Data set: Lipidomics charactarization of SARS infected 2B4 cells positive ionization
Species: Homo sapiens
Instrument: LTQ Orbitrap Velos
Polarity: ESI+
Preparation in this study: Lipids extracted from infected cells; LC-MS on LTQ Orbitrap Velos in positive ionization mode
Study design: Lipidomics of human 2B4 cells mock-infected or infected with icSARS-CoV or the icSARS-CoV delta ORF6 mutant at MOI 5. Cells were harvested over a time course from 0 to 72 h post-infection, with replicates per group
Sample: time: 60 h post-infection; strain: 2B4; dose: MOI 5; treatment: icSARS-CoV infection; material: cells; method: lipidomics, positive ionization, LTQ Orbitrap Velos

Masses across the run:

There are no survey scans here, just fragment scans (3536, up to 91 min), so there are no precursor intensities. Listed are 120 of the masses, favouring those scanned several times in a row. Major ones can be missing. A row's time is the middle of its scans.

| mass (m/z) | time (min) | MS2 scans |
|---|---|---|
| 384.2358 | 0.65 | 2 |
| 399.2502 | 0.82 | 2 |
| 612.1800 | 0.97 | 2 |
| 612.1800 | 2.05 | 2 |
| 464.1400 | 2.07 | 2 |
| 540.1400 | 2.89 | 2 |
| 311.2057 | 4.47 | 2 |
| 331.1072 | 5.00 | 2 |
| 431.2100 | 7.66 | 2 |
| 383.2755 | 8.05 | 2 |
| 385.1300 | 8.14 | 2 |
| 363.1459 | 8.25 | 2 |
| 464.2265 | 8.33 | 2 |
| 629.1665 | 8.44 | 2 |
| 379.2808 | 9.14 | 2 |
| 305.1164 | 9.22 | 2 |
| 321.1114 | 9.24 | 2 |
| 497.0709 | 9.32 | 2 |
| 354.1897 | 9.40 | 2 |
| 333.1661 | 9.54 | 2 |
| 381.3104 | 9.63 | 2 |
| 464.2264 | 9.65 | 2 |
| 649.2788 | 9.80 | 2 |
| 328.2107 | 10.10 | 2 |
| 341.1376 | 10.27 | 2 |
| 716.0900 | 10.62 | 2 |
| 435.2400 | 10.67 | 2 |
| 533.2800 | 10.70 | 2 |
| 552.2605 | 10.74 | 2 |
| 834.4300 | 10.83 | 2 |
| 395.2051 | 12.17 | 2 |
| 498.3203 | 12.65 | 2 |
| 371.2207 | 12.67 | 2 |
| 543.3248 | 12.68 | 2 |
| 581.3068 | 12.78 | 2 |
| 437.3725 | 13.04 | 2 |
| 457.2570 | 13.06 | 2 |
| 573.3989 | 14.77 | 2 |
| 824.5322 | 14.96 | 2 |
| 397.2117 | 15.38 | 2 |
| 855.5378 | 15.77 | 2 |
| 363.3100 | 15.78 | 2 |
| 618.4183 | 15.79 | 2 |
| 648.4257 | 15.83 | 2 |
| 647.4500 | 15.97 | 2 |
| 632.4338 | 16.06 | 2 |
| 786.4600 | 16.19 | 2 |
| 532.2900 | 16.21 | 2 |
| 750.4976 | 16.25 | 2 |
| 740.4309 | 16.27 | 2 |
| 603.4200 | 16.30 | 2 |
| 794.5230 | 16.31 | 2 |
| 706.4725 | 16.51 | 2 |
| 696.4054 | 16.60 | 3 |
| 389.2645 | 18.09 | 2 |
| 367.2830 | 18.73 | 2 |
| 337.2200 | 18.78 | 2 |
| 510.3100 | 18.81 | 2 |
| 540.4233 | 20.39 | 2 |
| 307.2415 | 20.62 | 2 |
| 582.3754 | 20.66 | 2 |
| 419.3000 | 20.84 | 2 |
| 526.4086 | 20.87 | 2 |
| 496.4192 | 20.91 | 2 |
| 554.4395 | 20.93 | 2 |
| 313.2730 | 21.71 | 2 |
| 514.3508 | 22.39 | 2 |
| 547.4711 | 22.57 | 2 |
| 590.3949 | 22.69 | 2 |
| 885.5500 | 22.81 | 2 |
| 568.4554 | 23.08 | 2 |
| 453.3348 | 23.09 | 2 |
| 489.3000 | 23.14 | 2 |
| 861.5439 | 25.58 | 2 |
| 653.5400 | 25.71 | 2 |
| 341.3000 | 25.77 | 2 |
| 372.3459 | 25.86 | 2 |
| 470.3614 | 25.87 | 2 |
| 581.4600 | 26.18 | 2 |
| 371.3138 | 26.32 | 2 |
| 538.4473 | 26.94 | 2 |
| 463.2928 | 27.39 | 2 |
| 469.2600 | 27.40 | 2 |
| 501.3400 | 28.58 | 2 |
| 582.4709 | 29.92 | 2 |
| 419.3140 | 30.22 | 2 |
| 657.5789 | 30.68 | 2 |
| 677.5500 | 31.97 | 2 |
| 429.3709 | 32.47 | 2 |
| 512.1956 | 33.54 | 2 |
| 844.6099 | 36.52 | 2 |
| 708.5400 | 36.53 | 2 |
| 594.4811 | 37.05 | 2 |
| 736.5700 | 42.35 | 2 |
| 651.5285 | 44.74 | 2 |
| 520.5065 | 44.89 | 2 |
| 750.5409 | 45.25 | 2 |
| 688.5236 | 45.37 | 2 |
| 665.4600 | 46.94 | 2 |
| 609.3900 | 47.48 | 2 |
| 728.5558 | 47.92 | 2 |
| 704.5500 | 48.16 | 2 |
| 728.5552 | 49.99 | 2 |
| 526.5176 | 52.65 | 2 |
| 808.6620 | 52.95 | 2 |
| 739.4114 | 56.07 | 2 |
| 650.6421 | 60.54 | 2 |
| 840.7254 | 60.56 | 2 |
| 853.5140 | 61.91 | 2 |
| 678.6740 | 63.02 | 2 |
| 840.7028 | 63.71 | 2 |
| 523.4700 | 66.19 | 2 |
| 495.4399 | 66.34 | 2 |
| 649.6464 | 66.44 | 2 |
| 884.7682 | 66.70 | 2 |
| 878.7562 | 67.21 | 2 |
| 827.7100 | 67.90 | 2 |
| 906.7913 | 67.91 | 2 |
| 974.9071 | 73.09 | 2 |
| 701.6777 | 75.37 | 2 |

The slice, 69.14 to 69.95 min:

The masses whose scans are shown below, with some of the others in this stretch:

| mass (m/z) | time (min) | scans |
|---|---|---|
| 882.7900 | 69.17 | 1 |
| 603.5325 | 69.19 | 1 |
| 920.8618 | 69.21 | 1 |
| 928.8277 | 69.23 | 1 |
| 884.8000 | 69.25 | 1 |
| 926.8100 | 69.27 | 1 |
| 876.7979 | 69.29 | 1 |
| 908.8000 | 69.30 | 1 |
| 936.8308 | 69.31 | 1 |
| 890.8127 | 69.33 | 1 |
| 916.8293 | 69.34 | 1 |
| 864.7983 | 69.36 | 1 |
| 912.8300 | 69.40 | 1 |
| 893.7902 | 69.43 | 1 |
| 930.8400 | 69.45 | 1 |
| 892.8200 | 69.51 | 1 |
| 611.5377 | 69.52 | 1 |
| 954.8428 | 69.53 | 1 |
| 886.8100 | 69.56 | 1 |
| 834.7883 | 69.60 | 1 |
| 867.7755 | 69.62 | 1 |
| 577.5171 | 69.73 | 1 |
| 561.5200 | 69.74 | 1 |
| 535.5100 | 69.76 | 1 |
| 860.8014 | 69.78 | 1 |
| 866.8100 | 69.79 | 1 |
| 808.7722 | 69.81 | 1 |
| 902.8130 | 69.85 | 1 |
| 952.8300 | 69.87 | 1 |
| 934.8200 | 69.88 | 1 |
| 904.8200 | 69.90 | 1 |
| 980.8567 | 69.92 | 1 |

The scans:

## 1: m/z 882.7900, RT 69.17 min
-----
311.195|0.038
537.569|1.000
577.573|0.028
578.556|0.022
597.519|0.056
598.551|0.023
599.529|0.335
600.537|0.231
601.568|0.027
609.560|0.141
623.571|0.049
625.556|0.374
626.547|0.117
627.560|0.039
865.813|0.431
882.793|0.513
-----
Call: Best ion formula, uncertain: C57H104NO5+. This scan alone may not settle the call.

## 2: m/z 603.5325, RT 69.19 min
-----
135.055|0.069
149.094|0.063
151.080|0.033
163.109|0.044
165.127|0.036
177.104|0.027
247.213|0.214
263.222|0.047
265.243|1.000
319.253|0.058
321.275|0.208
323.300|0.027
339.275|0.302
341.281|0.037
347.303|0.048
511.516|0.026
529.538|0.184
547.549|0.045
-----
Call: Best ion formula, uncertain: C39H71O4+. Some main peaks are unassigned, so the spectrum may be mixed.

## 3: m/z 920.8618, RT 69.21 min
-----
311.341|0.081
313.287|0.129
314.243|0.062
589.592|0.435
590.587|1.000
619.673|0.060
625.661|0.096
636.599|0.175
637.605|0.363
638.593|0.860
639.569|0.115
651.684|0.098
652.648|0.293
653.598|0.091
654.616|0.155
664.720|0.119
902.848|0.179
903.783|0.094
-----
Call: Composition C58H114NO6+; not identified further.

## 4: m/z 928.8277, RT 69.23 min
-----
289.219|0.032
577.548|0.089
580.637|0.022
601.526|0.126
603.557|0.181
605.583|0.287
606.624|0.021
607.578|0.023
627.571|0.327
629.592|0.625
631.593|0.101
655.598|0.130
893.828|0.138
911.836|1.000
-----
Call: Best ion formula, uncertain: C59H110NO6+.
Peak assignments: 655.598 = C44H79O3+ | 627.571 = C42H75O3+ | 605.583 = C40H77O3+

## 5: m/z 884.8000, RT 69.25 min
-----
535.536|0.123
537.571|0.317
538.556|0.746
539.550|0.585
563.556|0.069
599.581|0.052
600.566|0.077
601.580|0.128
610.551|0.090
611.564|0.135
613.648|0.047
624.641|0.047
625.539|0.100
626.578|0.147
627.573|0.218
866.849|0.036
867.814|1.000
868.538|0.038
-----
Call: Best ion formula, uncertain: C57H106NO5+. Another ion of the same compound would help confirm this.

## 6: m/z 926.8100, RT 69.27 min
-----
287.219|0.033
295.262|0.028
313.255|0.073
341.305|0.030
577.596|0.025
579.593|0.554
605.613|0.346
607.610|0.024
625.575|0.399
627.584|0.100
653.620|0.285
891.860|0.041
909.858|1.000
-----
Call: Composition C59H108NO6+; not identified further. This scan alone may not settle the call.

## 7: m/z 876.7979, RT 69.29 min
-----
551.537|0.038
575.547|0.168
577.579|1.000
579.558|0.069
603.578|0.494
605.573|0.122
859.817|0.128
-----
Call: Best ion formula, uncertain: C55H106NO6+. This scan alone may not settle the call.

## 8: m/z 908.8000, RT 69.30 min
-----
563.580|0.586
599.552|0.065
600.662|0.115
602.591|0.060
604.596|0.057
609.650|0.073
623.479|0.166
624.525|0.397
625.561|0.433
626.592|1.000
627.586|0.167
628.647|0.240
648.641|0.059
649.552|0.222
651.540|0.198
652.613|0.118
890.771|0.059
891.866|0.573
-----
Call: Best ion formula, uncertain: C59H106NO5+. Another ion of the same compound would help confirm this.

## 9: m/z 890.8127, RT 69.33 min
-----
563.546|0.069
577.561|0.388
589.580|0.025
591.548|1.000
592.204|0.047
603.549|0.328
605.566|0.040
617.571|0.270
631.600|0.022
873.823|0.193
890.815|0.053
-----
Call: Best ion formula, uncertain: C56H108NO6+.

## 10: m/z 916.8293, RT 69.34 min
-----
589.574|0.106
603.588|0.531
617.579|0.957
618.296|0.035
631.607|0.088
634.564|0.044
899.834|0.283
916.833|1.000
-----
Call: Best ion formula, uncertain: C58H110NO6+. This scan alone may not settle the call.

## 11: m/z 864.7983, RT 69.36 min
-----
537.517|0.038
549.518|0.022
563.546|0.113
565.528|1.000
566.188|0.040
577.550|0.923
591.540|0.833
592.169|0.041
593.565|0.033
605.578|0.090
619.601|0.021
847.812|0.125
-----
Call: Best ion formula, uncertain: C54H106NO6+. This scan alone may not settle the call.

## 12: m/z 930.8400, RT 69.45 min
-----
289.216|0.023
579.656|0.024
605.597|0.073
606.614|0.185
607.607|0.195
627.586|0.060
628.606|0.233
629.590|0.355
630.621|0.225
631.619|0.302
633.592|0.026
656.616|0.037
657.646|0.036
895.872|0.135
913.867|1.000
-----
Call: Best ion formula, uncertain: C59H110NO6+. What was isolated is the M+2 isotope of that ion.

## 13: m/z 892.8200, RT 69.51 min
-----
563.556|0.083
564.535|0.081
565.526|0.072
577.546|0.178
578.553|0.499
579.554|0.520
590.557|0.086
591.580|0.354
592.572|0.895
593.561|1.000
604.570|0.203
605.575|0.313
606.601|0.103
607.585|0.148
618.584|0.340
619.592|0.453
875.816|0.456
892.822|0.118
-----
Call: Composition C56H108NO6+; not identified further. What was isolated is the M+2 isotope of that ion.

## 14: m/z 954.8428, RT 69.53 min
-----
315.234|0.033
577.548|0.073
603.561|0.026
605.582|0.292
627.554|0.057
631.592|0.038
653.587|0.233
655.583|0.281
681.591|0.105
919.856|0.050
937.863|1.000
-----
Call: Best ion formula, uncertain: C61H112NO6+. This scan alone may not settle the call. Some main peaks are unassigned, so the spectrum may be mixed.

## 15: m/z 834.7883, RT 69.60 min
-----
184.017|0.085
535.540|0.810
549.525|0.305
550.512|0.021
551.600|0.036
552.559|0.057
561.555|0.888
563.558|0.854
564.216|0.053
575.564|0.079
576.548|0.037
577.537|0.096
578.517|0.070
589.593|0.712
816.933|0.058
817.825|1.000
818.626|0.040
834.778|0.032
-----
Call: Best ion formula, uncertain: C53H104NO5+. This scan alone may not settle the call.

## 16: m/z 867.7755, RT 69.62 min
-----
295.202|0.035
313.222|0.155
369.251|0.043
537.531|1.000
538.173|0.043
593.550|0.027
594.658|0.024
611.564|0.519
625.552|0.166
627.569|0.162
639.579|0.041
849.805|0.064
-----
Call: Best ion formula, uncertain: C57H103O5+. This scan alone may not settle the call. Some main peaks are unassigned, so the spectrum may be mixed.

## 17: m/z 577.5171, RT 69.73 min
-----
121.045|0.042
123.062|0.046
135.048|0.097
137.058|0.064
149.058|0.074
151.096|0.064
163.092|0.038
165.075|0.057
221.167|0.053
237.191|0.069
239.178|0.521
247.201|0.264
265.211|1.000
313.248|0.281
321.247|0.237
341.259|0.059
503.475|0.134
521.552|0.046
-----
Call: Best ion formula, uncertain: C37H69O4+. This scan alone may not settle the call.

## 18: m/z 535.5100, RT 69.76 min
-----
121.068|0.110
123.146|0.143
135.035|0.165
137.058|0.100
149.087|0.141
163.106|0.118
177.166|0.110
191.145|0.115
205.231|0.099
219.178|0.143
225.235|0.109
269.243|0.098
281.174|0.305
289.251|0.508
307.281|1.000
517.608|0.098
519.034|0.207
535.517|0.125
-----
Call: Unknown.

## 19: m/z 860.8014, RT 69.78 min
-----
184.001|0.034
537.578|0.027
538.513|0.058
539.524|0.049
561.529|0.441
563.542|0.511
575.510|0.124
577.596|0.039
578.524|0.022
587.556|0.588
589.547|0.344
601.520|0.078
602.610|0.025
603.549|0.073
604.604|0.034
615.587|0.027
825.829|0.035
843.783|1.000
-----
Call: Best ion formula, uncertain: C55H106NO5+. This scan alone may not settle the call.

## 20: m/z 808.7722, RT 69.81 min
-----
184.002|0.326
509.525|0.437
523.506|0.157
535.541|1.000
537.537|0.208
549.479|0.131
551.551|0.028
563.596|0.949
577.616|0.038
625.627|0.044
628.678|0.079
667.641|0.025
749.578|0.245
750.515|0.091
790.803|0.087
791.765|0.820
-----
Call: Best ion formula, uncertain: C51H102NO5+.
Peak assignments: 535.541 = C36H71O2+ | 523.506 = C34H67O3+ | 509.525 = C34H69O2+

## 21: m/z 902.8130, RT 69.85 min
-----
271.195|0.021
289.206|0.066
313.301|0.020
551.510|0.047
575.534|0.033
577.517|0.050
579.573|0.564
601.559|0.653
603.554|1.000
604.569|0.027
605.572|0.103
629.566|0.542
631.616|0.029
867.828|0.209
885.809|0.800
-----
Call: Best ion formula, uncertain: C57H108NO6+.
Peak assignments: 885.809 = C57H107NO5+• | 603.554 = C36H75O6+ | 579.573 = C41H73N+• | 577.517 = C37H69O4+

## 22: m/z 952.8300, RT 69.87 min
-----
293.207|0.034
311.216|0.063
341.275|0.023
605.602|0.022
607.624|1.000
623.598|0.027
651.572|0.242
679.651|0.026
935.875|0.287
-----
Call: Composition C61H110NO6+; not identified further. This scan alone may not settle the call.
Peak assignments: 651.572 = C44H75O3+

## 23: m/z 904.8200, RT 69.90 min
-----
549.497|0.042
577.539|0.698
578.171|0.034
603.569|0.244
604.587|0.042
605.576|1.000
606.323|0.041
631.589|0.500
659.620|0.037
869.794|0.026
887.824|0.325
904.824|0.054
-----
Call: Best ion formula, uncertain: C57H108NO6+. Class: Glycerolipids. What was isolated is the M+2 isotope of that ion.

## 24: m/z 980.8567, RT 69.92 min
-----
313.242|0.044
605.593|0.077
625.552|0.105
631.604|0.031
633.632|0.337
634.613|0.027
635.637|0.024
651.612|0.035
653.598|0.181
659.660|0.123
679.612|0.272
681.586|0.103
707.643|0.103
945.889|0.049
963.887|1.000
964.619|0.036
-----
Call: Best ion formula, uncertain: C63H114NO6+.

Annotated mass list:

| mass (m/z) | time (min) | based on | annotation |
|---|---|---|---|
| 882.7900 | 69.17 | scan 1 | tentatively C57H104NO5+ |
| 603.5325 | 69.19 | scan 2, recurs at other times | tentatively C39H71O4+ (the spectrum may be mixed) (perhaps background, or a peak's tail) |
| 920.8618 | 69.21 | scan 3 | probably C58H114NO6+ |
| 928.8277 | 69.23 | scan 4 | tentatively C59H110NO6+ |
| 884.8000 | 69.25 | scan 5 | tentatively C57H106NO5+ |
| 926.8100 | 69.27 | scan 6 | probably C59H108NO6+ |
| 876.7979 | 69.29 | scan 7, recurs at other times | tentatively C55H106NO6+ (perhaps background, or a peak's tail) |
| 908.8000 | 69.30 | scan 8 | tentatively C59H106NO5+ |
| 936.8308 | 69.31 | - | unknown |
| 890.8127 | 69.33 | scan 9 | tentatively C56H108NO6+ |
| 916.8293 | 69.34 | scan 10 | tentatively C58H110NO6+ |
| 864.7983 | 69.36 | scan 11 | tentatively C54H106NO6+ |
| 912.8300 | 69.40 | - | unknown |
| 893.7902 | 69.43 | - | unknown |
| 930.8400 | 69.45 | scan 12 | perhaps an isotope peak of C59H110NO6+ |
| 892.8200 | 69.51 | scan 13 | perhaps an isotope peak of C56H108NO6+ |
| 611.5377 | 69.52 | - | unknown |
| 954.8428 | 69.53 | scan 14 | tentatively C61H112NO6+ (the spectrum may be mixed) |
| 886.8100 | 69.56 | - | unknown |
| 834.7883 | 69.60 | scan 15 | tentatively C53H104NO5+ |
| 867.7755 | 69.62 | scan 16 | tentatively C57H103O5+ (the spectrum may be mixed) |
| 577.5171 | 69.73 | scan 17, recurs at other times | tentatively C37H69O4+ (perhaps background, or a peak's tail) |
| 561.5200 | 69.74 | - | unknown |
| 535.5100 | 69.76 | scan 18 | unknown |
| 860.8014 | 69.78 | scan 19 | tentatively C55H106NO5+ |
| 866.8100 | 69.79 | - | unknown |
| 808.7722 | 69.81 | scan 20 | tentatively C51H102NO5+ |
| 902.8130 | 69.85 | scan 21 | tentatively C57H108NO6+ |
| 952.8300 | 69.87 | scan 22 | probably C61H110NO6+ |
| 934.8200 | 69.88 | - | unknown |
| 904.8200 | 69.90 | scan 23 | perhaps an isotope peak of C57H108NO6+ |
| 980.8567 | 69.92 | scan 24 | tentatively C63H114NO6+ |